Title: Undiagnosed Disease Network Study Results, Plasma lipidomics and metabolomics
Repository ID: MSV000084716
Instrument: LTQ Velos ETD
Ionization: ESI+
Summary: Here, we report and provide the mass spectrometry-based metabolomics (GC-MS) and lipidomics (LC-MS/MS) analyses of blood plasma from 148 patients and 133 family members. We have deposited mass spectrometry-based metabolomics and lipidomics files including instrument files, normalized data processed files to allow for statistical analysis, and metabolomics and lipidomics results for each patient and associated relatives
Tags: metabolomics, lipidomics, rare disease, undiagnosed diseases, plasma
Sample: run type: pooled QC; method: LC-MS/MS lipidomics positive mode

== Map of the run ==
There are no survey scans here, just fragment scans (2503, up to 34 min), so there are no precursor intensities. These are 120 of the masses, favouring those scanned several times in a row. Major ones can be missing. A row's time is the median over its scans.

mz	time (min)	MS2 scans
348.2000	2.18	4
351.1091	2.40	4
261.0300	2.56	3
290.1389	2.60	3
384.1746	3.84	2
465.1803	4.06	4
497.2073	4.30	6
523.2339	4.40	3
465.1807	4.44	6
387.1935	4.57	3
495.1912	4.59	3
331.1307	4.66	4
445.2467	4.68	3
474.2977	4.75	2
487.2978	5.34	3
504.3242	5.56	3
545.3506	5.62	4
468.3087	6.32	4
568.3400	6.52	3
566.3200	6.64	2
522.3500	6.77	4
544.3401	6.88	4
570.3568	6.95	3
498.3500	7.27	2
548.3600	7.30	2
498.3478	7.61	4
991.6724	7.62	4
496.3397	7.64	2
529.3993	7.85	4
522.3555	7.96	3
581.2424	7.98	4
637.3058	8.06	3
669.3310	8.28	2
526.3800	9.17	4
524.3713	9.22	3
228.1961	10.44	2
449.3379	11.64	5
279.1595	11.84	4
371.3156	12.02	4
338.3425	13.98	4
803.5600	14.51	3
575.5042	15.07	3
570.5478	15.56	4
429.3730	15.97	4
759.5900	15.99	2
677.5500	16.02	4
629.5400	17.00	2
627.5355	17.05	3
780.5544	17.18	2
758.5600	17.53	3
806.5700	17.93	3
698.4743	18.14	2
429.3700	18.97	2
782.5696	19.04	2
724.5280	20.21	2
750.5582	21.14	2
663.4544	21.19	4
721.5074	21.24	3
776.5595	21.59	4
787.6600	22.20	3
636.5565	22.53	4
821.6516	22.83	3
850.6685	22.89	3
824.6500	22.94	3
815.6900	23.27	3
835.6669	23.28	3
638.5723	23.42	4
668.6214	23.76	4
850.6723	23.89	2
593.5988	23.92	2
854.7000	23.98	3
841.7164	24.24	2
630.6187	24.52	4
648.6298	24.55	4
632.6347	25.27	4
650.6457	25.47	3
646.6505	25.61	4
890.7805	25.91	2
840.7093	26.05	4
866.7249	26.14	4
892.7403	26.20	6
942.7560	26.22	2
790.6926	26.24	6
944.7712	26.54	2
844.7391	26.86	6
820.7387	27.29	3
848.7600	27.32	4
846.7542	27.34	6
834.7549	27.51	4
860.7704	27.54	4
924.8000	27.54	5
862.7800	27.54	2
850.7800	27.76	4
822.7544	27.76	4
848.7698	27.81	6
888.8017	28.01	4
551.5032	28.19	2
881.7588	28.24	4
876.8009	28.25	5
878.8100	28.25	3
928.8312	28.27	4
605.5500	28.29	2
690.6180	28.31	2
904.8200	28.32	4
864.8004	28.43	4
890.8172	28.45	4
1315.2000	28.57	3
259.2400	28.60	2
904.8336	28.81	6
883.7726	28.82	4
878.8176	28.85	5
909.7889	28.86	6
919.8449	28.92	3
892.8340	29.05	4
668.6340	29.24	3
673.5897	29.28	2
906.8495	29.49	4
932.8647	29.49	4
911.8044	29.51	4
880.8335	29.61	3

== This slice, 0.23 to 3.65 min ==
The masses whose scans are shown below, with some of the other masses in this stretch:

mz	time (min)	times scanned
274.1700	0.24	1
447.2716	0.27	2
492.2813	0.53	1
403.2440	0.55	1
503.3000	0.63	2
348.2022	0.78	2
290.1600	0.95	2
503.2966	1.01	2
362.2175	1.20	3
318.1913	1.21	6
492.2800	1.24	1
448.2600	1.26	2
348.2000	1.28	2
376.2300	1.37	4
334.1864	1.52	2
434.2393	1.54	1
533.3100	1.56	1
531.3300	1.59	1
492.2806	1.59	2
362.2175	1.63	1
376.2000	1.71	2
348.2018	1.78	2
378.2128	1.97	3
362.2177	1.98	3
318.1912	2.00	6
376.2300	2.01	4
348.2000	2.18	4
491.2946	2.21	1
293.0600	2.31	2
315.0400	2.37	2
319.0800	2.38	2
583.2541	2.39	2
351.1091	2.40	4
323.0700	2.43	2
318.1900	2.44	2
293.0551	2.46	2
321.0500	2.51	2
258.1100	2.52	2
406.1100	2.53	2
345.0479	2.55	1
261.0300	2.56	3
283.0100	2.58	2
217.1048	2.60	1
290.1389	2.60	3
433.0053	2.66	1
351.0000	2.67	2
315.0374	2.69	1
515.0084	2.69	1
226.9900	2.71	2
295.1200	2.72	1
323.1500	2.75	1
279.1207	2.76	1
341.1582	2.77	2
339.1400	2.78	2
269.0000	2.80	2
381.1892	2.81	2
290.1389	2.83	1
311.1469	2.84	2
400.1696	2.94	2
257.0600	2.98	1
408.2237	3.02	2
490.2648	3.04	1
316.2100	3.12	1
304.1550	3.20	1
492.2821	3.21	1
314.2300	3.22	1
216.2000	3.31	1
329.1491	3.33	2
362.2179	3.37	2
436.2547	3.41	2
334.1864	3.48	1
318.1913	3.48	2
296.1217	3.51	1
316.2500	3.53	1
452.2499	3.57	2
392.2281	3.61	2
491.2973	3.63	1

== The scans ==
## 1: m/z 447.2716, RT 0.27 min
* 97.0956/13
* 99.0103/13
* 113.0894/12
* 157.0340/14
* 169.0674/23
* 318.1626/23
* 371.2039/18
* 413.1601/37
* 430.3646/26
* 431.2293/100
Unassigned.

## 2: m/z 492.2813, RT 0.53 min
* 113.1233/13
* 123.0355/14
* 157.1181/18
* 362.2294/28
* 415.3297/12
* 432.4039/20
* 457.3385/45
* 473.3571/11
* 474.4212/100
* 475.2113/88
Best ion formula, uncertain: C23H42NO10+. A better scan would help confirm this. Much of the strong signal is not assigned to this ion.

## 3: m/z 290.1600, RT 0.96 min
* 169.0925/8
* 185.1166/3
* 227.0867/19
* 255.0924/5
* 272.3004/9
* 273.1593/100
Ion formula C13H24NO6+; adduct and structure open. A better scan would help confirm this.

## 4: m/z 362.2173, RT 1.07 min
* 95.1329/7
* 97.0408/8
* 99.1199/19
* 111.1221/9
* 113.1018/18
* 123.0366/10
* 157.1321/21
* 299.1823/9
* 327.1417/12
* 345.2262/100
Best ion formula, uncertain: C17H32NO7+. A better scan would help confirm this. Much of the strong signal is not assigned to this ion.

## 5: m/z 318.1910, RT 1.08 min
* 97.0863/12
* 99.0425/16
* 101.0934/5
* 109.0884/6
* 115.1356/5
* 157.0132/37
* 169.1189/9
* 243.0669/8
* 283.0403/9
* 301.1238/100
Ion formula C15H28NO6+; adduct and structure open. A better scan would help confirm this. Much of the strong signal is not assigned to this ion.

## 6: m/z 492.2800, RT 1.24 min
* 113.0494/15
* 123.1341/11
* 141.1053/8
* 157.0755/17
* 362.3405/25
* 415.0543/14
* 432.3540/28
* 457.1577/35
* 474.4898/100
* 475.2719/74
Ion formula C23H42NO10+; adduct and structure open. A better scan would help confirm this. Much of the strong signal is not assigned to this ion.

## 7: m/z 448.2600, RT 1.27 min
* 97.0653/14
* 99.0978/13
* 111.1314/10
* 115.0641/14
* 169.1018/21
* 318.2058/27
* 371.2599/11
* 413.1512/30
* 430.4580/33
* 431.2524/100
Small ions: 169.1018 C13H13+, 97.0653 C6H9O+.

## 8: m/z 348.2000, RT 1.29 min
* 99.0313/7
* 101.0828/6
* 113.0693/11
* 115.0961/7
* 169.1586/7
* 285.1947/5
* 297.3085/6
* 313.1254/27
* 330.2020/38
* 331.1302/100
Best ion formula, uncertain: C16H30NO7+. A better scan would help confirm this. Much of the strong signal is not assigned to this ion.

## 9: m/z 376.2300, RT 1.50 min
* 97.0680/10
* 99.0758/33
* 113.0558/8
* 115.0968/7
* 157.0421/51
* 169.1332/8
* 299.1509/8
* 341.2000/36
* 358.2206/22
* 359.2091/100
Neutral losses: H2O to 358.2206.

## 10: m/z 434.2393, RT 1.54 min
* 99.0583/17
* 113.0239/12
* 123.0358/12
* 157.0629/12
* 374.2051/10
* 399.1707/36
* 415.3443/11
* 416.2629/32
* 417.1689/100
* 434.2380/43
Best ion formula, uncertain: C20H36NO9+. A better scan would help confirm this. Much of the strong signal is not assigned to this ion.

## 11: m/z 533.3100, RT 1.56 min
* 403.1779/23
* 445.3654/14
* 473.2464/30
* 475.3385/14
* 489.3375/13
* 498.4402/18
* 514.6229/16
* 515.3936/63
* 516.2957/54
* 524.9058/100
Best ion formula, uncertain: C30H45O8+. A better scan would help confirm this. Much of the strong signal is not assigned to this ion.

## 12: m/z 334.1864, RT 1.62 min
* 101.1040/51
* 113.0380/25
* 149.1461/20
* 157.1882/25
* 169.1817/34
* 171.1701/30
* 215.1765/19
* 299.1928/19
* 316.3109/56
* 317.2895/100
Small ions: 113.0380 C9H5+.

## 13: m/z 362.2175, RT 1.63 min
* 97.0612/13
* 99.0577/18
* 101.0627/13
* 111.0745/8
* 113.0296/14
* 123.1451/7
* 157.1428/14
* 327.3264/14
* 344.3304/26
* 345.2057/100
Ion formula C17H32NO7+; adduct and structure open. A better scan would help confirm this. Much of the strong signal is not assigned to this ion.

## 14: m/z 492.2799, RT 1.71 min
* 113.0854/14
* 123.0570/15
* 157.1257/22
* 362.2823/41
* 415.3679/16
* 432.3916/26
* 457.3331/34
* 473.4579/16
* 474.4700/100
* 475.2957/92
Best ion formula, uncertain: C23H42NO10+. A better scan would help confirm this. Much of the strong signal is not assigned to this ion.

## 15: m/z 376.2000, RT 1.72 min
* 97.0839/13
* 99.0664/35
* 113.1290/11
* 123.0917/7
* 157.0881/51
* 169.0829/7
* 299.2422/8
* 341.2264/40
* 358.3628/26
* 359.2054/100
Small ions: 123.0917 C7H11N2+, 99.0664 C3H7N4+.

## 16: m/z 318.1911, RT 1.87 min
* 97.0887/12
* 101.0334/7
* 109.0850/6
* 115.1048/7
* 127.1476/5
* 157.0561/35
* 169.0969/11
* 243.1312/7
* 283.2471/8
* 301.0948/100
Ion formula C15H28NO6+; adduct and structure open. A better scan would help confirm this. Much of the strong signal is not assigned to this ion.

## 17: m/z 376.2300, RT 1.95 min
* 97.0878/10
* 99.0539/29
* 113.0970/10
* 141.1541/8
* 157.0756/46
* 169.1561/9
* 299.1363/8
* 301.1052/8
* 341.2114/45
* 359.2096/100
Small ions: 157.0756 C10H9N2+, 113.0970 C7H13O+.

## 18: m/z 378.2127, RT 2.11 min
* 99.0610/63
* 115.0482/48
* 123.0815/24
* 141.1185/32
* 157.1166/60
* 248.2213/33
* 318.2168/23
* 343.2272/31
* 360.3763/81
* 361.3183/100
Small ions: 123.0815 C8H11O+.

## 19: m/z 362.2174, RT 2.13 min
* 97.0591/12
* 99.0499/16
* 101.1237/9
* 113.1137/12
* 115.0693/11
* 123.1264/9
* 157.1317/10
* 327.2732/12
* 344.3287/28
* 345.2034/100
Ion formula C17H32NO7+; adduct and structure open. A better scan would help confirm this. Much of the strong signal is not assigned to this ion.

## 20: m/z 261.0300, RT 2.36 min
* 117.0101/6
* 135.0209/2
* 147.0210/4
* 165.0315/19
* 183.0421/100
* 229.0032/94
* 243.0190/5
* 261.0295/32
Likely metal adduct ion. Estimated probability 0.72.

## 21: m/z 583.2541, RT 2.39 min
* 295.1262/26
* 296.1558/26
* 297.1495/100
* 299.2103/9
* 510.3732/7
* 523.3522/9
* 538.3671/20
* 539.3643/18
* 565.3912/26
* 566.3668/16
Best ion formula, uncertain: C33H35N4O6+. A better scan would help confirm this. Estimated probability 0.88.
Annotated peaks:
- 296.1558 C23H20+•
- 297.1495 C19H21O3+

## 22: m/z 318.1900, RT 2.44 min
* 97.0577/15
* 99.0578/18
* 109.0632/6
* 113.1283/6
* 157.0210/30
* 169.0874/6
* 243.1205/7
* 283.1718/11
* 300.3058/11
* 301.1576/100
Ion formula C15H28NO6+; adduct and structure open. A better scan would help confirm this. Much of the strong signal is not assigned to this ion.

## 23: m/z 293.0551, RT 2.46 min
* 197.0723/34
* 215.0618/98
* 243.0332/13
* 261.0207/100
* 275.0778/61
Likely inorganic or metal-containing ion. A better scan would help confirm this. Estimated probability 0.78.

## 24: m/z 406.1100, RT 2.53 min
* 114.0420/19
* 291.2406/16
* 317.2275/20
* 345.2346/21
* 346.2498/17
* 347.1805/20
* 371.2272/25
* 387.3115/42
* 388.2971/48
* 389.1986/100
Unassigned.

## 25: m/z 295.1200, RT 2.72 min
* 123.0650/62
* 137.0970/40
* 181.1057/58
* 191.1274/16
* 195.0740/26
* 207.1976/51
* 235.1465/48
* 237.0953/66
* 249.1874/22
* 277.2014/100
Small ions: 137.0970 C9H13O+.

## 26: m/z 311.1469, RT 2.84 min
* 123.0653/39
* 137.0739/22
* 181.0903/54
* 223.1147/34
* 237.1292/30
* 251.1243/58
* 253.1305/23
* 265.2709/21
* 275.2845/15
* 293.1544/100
Best ion formula, uncertain: C14H24NaO6+. A better scan would help confirm this.

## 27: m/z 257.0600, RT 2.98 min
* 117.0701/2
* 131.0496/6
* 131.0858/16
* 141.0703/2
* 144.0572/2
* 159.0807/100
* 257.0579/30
Best ion formula, uncertain: C11H14O5P+. Estimated probability 0.57.
Annotated peaks:
- 131.0496 C9H7O+ (C2H7O4P lost)
- 131.0858 C10H11+ (CH3O5P lost)
- 159.0807 C11H11O+ (H3PO4 lost)
- 257.0579 precursor

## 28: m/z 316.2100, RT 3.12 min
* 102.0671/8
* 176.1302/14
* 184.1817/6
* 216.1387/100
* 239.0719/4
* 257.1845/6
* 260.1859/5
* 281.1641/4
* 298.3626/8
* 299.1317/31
Best ion formula, uncertain: C16H30NO5+. A better scan would help confirm this. Estimated probability 0.67.
Annotated peaks:
- 216.1387 C14H18NO+
- 260.1859 C13H26NO4+ (C3H4O lost)

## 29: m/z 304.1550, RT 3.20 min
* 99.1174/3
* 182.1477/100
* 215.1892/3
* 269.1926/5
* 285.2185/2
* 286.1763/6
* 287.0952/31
Best ion formula, uncertain: C17H22NO4+. A better scan would help confirm this.

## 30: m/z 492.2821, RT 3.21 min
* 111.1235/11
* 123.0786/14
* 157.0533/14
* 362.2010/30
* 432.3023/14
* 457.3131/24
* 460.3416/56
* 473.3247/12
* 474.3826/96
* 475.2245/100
Best ion formula, uncertain: C23H42NO10+. A better scan would help confirm this.

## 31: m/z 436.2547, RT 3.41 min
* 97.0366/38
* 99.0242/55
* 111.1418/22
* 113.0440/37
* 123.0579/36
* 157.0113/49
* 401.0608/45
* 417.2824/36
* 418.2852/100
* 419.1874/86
Best ion formula, uncertain: C20H38NO9+. A better scan would help confirm this.

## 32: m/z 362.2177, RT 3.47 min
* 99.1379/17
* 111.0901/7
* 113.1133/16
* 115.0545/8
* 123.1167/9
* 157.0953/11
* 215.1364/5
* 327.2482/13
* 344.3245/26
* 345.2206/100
Best ion formula, uncertain: C17H32NO7+. A better scan would help confirm this. Much of the strong signal is not assigned to this ion.

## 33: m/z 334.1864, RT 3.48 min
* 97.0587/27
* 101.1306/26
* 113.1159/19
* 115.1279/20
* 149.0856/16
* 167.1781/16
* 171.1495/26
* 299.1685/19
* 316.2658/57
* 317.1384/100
Best ion formula, uncertain: C15H28NO7+. A better scan would help confirm this. Much of the strong signal is not assigned to this ion.

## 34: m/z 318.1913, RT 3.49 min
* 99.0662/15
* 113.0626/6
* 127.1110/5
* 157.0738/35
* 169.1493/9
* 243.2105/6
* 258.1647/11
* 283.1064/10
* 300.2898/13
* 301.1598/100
Ion formula C15H28NO6+; adduct and structure open. A better scan would help confirm this.

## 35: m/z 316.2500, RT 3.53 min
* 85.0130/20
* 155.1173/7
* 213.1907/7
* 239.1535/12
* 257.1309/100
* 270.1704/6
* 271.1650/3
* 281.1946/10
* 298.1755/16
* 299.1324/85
Best ion formula, uncertain: C17H34NO4+. A better scan would help confirm this.

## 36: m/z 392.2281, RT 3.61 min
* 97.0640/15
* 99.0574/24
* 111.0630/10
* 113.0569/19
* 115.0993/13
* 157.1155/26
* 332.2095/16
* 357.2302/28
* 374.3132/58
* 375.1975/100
Not annotated.

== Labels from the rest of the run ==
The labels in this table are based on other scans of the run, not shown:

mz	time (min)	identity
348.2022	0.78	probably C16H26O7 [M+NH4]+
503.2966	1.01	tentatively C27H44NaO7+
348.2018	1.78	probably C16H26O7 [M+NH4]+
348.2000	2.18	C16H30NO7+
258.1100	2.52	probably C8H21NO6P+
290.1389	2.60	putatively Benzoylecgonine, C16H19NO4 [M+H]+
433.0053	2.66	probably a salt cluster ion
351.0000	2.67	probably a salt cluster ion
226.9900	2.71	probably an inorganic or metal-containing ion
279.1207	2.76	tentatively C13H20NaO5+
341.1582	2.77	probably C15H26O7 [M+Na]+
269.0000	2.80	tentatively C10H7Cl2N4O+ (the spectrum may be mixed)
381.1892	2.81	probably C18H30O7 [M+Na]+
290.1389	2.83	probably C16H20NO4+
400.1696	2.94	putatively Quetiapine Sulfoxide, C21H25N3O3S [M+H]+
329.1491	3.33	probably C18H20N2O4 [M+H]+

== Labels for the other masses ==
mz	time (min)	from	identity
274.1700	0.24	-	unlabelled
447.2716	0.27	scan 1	unlabelled
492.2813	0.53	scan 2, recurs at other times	tentatively C23H42NO10+ (the spectrum may be mixed) (perhaps background, or a peak's tail)
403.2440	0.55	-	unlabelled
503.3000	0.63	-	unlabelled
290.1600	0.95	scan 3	probably C13H24NO6+
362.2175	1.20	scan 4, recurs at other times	tentatively C17H32NO7+ (the spectrum may be mixed) (perhaps background, or a peak's tail)
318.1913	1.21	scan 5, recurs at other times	probably C15H28NO6+ (the spectrum may be mixed) (perhaps background, or a peak's tail)
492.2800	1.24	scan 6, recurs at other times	probably C23H42NO10+ (the spectrum may be mixed) (perhaps background, or a peak's tail)
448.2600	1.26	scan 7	unlabelled
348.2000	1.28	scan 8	tentatively C16H30NO7+ (the spectrum may be mixed)
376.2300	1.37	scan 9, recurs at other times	unlabelled (perhaps background, or a peak's tail)
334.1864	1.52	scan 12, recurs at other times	unlabelled (perhaps background, or a peak's tail)
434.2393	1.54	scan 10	tentatively C20H36NO9+ (the spectrum may be mixed)
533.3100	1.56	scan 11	tentatively C30H45O8+ (the spectrum may be mixed)
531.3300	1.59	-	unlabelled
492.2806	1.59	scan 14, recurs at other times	tentatively C23H42NO10+ (the spectrum may be mixed) (perhaps background, or a peak's tail)
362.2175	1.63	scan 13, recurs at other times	probably C17H32NO7+ (the spectrum may be mixed) (perhaps background, or a peak's tail)
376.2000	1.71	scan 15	unlabelled
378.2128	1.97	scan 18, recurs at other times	unlabelled (perhaps background, or a peak's tail)
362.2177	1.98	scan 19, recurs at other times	probably C17H32NO7+ (the spectrum may be mixed) (perhaps background, or a peak's tail)
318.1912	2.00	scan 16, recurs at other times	probably C15H28NO6+ (the spectrum may be mixed) (perhaps background, or a peak's tail)
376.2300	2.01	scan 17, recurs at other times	unlabelled (perhaps background, or a peak's tail)
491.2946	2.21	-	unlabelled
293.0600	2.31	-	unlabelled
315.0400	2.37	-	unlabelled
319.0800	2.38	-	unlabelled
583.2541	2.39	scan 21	tentatively C33H35N4O6+
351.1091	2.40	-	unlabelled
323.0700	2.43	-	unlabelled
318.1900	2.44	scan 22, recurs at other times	probably C15H28NO6+ (the spectrum may be mixed) (perhaps background, or a peak's tail)
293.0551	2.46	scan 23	probably an inorganic or metal-containing ion
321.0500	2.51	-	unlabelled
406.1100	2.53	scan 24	unlabelled
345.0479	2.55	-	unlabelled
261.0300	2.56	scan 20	probably a metal adduct ion
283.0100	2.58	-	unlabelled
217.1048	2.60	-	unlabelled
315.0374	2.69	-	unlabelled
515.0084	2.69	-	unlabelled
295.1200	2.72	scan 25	unlabelled
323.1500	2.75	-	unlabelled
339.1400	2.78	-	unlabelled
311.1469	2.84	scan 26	tentatively C14H24NaO6+
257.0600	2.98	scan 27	tentatively C11H14O5P+
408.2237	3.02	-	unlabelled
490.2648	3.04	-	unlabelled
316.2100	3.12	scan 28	tentatively C16H30NO5+
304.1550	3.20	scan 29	tentatively C17H22NO4+
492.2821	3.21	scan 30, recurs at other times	tentatively C23H42NO10+ (perhaps background, or a peak's tail)
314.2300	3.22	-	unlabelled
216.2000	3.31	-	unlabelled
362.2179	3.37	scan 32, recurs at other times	tentatively C17H32NO7+ (the spectrum may be mixed) (perhaps background, or a peak's tail)
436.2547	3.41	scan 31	tentatively C20H38NO9+
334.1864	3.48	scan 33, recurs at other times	tentatively C15H28NO7+ (the spectrum may be mixed) (perhaps background, or a peak's tail)
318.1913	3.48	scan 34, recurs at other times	probably C15H28NO6+ (perhaps background, or a peak's tail)
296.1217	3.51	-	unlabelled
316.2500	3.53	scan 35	tentatively C17H34NO4+
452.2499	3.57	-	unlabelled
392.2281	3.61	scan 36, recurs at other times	unlabelled (perhaps background, or a peak's tail)
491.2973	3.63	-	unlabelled